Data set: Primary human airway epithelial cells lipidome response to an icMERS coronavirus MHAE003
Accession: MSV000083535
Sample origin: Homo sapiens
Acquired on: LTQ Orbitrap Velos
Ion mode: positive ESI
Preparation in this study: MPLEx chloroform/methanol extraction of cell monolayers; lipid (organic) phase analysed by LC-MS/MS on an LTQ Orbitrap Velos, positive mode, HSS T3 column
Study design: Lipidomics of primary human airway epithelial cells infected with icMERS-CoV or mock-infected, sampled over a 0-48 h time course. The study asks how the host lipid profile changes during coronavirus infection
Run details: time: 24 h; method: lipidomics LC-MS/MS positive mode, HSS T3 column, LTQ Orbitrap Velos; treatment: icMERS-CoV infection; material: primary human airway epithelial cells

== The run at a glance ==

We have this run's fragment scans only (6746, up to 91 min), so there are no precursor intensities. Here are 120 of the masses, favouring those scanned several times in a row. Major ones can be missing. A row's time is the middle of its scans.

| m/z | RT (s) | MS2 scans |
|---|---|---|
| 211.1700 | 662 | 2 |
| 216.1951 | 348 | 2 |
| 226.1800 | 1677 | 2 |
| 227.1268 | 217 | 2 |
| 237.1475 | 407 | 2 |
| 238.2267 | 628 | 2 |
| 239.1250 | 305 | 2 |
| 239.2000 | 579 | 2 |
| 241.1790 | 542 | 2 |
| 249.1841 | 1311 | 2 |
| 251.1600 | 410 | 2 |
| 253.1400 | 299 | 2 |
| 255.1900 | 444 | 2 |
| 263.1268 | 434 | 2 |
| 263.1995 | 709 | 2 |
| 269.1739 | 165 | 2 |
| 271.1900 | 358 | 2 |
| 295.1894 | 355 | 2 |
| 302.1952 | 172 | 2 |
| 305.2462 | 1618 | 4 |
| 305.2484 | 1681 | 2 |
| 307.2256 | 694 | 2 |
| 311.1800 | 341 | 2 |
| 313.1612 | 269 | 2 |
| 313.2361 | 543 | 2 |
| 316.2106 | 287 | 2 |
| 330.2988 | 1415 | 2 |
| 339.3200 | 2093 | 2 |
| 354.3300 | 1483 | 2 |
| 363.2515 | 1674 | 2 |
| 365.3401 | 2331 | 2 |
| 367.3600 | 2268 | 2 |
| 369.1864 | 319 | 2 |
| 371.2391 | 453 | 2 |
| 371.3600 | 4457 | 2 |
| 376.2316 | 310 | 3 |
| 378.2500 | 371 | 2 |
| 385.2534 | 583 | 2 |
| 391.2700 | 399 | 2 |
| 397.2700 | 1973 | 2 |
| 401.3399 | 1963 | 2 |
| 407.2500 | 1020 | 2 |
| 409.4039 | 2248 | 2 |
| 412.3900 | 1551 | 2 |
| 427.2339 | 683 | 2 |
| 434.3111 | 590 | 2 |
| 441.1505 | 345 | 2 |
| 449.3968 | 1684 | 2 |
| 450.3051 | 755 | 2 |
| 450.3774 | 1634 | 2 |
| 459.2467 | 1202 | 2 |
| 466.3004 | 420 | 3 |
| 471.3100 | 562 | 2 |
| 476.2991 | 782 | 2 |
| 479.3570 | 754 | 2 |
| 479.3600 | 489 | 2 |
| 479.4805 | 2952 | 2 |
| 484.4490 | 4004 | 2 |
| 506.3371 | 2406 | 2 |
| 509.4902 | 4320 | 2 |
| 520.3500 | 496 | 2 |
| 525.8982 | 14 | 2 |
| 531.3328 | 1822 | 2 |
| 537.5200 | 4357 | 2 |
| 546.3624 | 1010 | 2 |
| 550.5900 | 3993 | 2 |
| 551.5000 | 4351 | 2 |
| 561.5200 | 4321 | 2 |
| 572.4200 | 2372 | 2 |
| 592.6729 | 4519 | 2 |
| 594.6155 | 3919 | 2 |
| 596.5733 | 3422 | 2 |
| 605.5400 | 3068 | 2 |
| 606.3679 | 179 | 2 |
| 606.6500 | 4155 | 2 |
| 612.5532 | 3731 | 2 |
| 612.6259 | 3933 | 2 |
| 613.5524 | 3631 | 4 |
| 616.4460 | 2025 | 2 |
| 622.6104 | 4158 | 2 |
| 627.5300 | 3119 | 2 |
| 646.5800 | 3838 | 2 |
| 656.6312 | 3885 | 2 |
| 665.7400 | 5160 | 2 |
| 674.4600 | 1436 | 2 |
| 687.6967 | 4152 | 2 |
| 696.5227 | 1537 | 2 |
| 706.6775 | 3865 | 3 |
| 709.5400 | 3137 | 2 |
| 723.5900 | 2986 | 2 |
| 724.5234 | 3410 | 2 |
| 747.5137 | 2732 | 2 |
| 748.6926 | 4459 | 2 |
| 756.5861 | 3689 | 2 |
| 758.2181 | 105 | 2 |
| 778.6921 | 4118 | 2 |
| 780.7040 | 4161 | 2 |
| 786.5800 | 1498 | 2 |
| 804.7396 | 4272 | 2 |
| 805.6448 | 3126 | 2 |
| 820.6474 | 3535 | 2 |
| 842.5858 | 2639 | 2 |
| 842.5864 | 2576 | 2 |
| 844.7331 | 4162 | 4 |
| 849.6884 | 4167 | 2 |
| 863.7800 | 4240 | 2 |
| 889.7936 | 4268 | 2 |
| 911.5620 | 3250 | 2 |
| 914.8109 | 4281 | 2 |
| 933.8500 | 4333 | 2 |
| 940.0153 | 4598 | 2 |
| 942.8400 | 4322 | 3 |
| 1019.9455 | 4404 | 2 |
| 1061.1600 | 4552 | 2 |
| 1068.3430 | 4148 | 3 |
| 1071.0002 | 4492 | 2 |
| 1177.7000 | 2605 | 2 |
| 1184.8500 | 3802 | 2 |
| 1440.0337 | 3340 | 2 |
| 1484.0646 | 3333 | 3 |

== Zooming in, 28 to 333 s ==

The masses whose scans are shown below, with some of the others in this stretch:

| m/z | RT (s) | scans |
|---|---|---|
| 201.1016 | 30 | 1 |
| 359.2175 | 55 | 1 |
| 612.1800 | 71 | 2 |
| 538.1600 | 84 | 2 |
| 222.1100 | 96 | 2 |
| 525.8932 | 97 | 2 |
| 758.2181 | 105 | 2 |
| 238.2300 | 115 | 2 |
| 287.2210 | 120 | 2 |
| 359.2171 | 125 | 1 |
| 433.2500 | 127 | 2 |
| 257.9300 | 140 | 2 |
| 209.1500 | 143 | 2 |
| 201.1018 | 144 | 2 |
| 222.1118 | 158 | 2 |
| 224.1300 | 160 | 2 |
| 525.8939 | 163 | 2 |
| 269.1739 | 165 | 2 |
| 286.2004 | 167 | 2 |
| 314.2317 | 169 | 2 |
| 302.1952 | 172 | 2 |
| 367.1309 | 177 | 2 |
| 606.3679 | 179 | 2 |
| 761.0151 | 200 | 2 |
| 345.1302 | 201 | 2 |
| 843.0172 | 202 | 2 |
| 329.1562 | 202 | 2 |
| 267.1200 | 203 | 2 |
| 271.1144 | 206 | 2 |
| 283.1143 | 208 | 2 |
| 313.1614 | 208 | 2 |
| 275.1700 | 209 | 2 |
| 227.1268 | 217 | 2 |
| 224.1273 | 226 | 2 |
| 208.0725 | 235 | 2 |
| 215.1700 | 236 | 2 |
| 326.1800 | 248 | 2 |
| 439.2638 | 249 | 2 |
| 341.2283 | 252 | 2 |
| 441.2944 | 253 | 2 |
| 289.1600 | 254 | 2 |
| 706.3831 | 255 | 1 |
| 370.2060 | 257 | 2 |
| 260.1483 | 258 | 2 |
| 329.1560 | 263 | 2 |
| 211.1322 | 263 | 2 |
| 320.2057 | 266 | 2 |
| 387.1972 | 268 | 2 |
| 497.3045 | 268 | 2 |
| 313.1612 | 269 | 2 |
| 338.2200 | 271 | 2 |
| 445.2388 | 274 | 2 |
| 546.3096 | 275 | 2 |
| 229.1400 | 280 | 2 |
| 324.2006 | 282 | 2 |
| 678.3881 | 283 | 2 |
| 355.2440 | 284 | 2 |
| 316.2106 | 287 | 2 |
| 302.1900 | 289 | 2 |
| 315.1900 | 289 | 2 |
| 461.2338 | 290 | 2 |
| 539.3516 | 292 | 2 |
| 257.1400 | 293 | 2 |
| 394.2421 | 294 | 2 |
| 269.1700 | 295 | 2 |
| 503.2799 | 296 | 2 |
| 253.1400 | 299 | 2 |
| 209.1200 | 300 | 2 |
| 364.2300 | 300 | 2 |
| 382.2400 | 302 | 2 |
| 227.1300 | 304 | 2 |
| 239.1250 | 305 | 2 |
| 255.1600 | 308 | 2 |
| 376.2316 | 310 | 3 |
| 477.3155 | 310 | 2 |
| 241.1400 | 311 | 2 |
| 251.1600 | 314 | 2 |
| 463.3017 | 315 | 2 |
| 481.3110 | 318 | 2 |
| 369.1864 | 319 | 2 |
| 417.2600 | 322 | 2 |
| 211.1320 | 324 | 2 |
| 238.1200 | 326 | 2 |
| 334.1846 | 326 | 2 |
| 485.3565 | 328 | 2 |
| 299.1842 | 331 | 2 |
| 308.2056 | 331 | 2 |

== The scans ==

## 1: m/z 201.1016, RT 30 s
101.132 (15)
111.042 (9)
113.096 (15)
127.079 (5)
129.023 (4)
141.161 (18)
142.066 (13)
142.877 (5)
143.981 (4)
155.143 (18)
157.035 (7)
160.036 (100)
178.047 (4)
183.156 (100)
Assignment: Small ions: 101.132 C7H17+.

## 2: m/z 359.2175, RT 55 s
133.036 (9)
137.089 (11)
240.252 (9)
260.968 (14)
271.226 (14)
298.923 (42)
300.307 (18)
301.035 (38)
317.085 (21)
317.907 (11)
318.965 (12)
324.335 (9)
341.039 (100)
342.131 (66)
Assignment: Best ion formula, uncertain: C20H32NaO4+. Some main peaks are unassigned, so the spectrum may be mixed.

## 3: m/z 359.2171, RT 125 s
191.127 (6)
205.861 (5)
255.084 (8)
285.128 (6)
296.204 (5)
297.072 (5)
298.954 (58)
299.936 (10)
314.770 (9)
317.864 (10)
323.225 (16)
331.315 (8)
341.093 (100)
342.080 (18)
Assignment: Best ion formula, uncertain: C20H32NaO4+. Some main peaks are unassigned, so the spectrum may be mixed.

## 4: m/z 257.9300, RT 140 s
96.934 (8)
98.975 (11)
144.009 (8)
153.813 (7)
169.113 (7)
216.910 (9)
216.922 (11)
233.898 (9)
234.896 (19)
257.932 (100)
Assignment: Likely inorganic or metal-containing ion.

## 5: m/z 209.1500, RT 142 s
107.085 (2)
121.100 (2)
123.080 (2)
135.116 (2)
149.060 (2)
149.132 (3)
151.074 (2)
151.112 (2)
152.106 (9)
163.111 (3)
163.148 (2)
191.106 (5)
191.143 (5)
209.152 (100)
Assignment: Small ions: 135.116 C10H15+.

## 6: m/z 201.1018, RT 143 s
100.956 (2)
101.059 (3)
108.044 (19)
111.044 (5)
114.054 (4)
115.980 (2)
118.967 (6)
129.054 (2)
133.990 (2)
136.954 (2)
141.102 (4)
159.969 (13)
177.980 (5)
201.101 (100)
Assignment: Tentatively 4,4`-Oxydianiline, Nc1ccc(Oc2ccc(N)cc2)cc1 or a related isomer (C12H12N2O, [M+H]+).

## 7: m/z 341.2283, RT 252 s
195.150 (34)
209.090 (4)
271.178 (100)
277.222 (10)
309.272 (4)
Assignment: No confident match or formula.

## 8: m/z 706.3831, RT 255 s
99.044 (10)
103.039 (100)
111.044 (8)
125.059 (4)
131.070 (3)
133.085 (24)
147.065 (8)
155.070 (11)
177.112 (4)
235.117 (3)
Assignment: Ranked ion formulas (unconfirmed): C30H60NO17+, score 0.80. The first would be C30H56O17 as [M+NH4]+. Under C30H60NO17+: assigned product ions: 177.112 C8H17O4+, 155.070 C8H11O3+, 147.065 C6H11O4+, 133.085 C6H13O3+, 111.044 C6H7O2+, 103.039 C4H7O3+, 99.044 C5H7O2+.

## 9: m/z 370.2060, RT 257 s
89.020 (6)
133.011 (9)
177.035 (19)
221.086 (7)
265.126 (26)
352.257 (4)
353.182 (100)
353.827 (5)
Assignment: Ranked ion formulas (unconfirmed): C15H32NO9+, score 0.60. The first would be C15H28O9 as [M+NH4]+. Under C15H32NO9+: peaks explained: 353.182 C15H29O9+, 265.126 C11H21O7+. Losses from the precursor: NH3 to 353.182.

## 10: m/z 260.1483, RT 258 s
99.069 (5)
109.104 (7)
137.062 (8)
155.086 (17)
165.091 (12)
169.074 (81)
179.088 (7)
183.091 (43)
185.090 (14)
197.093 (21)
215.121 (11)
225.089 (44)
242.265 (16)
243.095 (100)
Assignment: The ion is C12H22NO5+. A better scan would help confirm this. Some main peaks are unassigned, so the spectrum may be mixed.

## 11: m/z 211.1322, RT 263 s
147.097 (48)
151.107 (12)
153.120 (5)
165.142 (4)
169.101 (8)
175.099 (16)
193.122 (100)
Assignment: C12H19O3+; most likely C12H18O3 as [M+H]+. No structure assigned.
Assigned peaks:
m/z 193.122 C12H17O2+ (loss of H2O)
Candidates for C12H18O3 [M+H]+, with the chance of each:
Jasmonic acid, CCC=CCC1C(=O)CCC1CC(=O)O: 15%
none of these: 85%

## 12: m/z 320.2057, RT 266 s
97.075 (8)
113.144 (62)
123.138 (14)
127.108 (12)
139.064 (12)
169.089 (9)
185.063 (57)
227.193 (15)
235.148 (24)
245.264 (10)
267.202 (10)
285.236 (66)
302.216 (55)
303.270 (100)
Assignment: The ion is C15H30NO6+. A better scan would help confirm this. Some main peaks are unassigned, so the spectrum may be mixed.

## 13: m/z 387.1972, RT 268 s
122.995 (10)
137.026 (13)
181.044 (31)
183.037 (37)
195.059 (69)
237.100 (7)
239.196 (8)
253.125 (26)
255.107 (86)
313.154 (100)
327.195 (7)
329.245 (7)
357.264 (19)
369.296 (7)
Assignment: Best ion formula, uncertain: C17H32NaO8+. A better scan would help confirm this. Some main peaks are unassigned, so the spectrum may be mixed.

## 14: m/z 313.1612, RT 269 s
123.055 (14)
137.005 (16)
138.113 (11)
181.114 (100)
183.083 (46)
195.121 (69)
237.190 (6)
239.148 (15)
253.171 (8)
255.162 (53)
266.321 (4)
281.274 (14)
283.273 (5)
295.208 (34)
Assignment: Best ion formula, uncertain: C14H26NaO6+. A better scan would help confirm this. Some main peaks are unassigned, so the spectrum may be mixed.

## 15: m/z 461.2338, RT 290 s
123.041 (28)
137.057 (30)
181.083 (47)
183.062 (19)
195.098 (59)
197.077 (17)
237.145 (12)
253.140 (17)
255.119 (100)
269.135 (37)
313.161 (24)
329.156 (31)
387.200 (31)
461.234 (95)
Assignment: Unknown.

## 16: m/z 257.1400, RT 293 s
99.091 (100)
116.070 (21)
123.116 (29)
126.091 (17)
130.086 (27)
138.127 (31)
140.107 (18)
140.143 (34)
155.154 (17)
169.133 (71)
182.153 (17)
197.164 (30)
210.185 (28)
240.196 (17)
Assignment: Small ions: 155.154 C9H19N2+, 140.143 C9H18N+, 140.107 C8H14NO+, 138.127 C9H16N+, 126.091 C7H12NO+, 123.116 C9H15+, 99.091 C5H11N2+.

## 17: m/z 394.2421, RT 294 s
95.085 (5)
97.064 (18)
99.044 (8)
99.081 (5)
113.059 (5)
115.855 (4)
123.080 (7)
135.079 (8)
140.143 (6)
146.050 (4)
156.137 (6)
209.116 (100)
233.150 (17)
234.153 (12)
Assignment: Best ion formula, uncertain: C18H36NO8+. This ion alone may not settle the call.
Assigned peaks:
m/z 95.085 C7H11+
m/z 97.064 C6H9O+
m/z 99.044 C5H7O2+
m/z 99.081 C6H11O+
m/z 113.059 C6H9O2+
m/z 123.080 C8H11O+
m/z 140.143 C9H18N+
m/z 156.137 C9H18NO+
m/z 209.116 C12H17O3+

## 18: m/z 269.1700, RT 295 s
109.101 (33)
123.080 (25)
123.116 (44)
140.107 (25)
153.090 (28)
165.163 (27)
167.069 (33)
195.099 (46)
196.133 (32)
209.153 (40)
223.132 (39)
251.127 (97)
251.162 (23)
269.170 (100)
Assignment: Unassigned.

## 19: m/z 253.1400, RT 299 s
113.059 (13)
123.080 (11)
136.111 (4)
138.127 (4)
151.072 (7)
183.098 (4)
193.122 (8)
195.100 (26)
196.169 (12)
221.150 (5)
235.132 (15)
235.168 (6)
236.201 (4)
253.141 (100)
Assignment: Best ion formula, uncertain: C12H22NaO4+. A better scan would help confirm this.

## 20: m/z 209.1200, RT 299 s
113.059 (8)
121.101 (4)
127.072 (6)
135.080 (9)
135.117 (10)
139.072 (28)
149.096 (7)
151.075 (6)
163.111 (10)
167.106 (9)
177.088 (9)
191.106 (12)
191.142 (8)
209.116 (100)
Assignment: Not annotated.

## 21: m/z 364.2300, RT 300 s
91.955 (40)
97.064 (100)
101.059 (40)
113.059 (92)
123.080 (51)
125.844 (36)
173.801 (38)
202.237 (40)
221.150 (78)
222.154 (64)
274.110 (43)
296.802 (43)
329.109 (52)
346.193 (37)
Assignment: Best ion formula, uncertain: C17H34NO7+. A better scan would help confirm this.

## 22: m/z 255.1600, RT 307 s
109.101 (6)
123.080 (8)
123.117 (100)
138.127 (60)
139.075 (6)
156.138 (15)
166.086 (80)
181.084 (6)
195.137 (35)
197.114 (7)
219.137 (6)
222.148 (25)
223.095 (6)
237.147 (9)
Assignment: Small ions: 138.127 C9H16N+, 123.117 C9H15+, 123.080 C8H11O+, 109.101 C8H13+.

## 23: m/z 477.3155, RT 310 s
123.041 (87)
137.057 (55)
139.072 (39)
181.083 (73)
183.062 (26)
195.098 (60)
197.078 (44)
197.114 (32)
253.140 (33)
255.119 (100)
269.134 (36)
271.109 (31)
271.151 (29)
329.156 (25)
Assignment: Not annotated.

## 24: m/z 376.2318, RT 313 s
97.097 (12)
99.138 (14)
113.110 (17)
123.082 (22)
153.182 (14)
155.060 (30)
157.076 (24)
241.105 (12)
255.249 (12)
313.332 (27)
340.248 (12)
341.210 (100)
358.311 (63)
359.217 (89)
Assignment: Small ions: 157.076 C10H9N2+.

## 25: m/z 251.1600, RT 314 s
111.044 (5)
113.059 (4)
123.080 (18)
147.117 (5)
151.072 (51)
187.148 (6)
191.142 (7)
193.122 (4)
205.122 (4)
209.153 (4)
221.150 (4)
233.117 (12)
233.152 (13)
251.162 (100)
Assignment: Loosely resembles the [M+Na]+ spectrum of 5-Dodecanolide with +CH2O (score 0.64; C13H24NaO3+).

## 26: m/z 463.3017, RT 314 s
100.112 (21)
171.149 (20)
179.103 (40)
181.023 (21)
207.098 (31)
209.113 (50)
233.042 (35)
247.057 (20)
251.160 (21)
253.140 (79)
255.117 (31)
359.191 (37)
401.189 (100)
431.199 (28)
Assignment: Small ions: 100.112 C6H14N+.

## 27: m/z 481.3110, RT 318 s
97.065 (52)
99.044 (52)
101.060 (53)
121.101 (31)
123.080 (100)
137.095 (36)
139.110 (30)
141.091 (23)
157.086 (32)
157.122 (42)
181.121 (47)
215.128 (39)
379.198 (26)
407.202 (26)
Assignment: Small ions: 157.122 C9H17O2+, 157.086 C8H13O3+, 141.091 C8H13O2+, 121.101 C9H13+, 101.060 C5H9O2+, 97.065 C6H9O+.

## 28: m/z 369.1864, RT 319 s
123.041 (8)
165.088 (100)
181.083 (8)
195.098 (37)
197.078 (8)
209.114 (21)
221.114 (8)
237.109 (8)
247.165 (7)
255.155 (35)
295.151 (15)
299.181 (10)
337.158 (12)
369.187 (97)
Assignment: Ranked ion formulas (unconfirmed): C17H30NaO7+, score 0.20.

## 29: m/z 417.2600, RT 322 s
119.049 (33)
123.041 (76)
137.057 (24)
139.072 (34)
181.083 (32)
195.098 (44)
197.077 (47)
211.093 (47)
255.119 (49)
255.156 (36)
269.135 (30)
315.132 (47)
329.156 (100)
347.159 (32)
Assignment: Unknown.

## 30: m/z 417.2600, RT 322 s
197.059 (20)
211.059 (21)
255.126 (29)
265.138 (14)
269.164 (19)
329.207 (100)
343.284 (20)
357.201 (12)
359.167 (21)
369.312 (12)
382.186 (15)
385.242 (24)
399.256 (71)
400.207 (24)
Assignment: Best ion formula, uncertain: C23H38NaO5+.

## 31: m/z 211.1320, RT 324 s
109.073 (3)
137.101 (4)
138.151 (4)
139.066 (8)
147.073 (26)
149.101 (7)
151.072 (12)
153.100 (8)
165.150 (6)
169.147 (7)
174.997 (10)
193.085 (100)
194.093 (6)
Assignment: The ion is C12H19O3+. A better scan would help confirm this. Some main peaks are unassigned, so the spectrum may be mixed.

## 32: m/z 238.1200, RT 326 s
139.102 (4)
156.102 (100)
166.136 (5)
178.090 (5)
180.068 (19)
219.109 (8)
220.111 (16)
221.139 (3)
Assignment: Ranked ion formulas (unconfirmed): C8H20N3O3S+, score 0.31; C9H21NO4P+, score 0.10. Losses from the precursor: H2O to 220.111. Small ions: 156.102 C8H14NO2+.

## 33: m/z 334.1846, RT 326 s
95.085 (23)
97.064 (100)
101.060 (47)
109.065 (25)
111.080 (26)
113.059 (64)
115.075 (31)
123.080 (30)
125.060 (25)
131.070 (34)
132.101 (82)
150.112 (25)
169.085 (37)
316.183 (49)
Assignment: The ion is C15H28NO7+. A better scan would help confirm this.
Assigned peaks:
m/z 95.085 C7H11+
m/z 97.064 C6H9O+
m/z 101.060 C5H9O2+
m/z 109.065 C7H9O+
m/z 111.080 C7H11O+
m/z 113.059 C6H9O2+
m/z 115.075 C6H11O2+
m/z 123.080 C8H11O+
m/z 125.060 C7H9O2+
m/z 131.070 C6H11O3+
m/z 150.112 C6H16NO3+
m/z 169.085 C9H13O3+

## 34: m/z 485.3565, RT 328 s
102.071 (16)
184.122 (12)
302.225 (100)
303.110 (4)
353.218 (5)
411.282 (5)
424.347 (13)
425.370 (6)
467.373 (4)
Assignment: The ion is C26H49N2O6+. A better scan would help confirm this. Some main peaks are unassigned, so the spectrum may be mixed.

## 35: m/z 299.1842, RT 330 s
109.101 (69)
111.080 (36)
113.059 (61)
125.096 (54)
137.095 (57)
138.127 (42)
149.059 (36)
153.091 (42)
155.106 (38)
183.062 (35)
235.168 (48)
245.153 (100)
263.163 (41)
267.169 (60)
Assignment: Best ion formula, uncertain: C16H27O5+. A better scan would help confirm this.
Assigned peaks:
m/z 109.101 C8H13+
m/z 111.080 C7H11O+
m/z 113.059 C6H9O2+
m/z 125.096 C8H13O+
m/z 137.095 C9H13O+
m/z 149.059 C9H9O2+
m/z 153.091 C9H13O2+
m/z 155.106 C9H15O2+
m/z 235.168 C15H23O2+ (loss of CH2O2 + H2O)
m/z 245.153 C16H21O2+ (loss of 3 H2O)
m/z 263.163 C16H23O3+ (loss of 2 H2O)

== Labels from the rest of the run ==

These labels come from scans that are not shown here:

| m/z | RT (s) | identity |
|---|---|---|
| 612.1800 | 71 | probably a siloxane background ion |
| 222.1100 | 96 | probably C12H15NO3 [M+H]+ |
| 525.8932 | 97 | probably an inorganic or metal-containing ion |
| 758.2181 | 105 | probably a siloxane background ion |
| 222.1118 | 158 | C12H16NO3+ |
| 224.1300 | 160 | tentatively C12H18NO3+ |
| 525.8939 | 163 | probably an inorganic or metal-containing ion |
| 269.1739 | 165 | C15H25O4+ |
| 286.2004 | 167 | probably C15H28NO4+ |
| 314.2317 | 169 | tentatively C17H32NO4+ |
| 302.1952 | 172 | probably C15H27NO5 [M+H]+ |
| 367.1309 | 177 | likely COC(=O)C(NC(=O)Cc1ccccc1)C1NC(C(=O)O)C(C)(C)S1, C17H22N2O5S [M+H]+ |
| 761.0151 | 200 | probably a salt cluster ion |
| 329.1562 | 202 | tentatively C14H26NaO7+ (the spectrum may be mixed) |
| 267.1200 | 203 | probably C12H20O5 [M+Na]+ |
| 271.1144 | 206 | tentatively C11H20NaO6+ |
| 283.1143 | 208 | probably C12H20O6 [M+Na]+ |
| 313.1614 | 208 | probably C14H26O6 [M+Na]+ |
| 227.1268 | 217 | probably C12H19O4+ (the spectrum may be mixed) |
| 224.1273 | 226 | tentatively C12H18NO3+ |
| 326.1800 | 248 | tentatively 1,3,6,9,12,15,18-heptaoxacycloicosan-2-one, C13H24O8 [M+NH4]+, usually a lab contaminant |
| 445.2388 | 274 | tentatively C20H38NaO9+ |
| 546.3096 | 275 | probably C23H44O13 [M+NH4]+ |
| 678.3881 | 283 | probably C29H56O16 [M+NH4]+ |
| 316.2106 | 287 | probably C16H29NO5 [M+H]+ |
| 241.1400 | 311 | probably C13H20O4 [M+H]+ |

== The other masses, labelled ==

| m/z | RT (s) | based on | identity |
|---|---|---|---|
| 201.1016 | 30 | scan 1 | unknown |
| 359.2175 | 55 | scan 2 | tentatively C20H32NaO4+ (the spectrum may be mixed) |
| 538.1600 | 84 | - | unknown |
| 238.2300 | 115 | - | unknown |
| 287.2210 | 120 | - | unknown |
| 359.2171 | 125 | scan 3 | tentatively C20H32NaO4+ (the spectrum may be mixed) |
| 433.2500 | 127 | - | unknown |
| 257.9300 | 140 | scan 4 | probably an inorganic or metal-containing ion |
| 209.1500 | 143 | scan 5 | unknown |
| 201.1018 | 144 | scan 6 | tentatively 4,4`-Oxydianiline or an isomer, C12H12N2O [M+H]+, usually a lab contaminant |
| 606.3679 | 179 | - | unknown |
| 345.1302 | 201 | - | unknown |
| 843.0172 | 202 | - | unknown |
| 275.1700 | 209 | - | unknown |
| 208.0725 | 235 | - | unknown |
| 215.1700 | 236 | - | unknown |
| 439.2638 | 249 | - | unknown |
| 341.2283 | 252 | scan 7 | unknown |
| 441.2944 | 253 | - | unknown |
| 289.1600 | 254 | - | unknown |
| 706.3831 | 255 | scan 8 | unknown |
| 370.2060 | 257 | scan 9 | unknown |
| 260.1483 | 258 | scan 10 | probably C12H22NO5+ (the spectrum may be mixed) |
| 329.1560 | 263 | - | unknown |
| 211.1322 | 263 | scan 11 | probably C12H18O3 [M+H]+ |
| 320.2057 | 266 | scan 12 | probably C15H30NO6+ (the spectrum may be mixed) |
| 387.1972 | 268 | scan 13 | tentatively C17H32NaO8+ (the spectrum may be mixed) |
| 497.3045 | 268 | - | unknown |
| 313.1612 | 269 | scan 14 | tentatively C14H26NaO6+ (the spectrum may be mixed) |
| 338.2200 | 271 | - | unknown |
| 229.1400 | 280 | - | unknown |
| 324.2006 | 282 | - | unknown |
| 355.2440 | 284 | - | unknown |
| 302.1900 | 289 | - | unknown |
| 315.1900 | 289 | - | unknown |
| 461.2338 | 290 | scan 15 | unknown |
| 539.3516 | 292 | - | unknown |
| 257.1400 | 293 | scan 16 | unknown |
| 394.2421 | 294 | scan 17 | tentatively C18H36NO8+ |
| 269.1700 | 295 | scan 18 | unknown |
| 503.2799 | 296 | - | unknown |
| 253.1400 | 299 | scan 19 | tentatively C12H22NaO4+ |
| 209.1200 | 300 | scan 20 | unknown |
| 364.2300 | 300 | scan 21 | tentatively C17H34NO7+ |
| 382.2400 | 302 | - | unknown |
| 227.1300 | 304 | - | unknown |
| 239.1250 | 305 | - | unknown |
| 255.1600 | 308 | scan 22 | unknown |
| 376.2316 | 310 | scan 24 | unknown |
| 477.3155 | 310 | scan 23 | unknown |
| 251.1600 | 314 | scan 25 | unknown |
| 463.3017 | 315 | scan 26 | unknown |
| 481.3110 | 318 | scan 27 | unknown |
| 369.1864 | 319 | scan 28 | unknown |
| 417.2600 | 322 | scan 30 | tentatively C23H38NaO5+ |
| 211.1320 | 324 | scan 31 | probably C12H19O3+ (the spectrum may be mixed) |
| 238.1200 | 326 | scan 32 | unknown |
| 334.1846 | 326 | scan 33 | probably C15H28NO7+ |
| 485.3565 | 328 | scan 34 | probably C26H49N2O6+ (the spectrum may be mixed) |
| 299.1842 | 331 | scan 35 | tentatively C16H27O5+ |
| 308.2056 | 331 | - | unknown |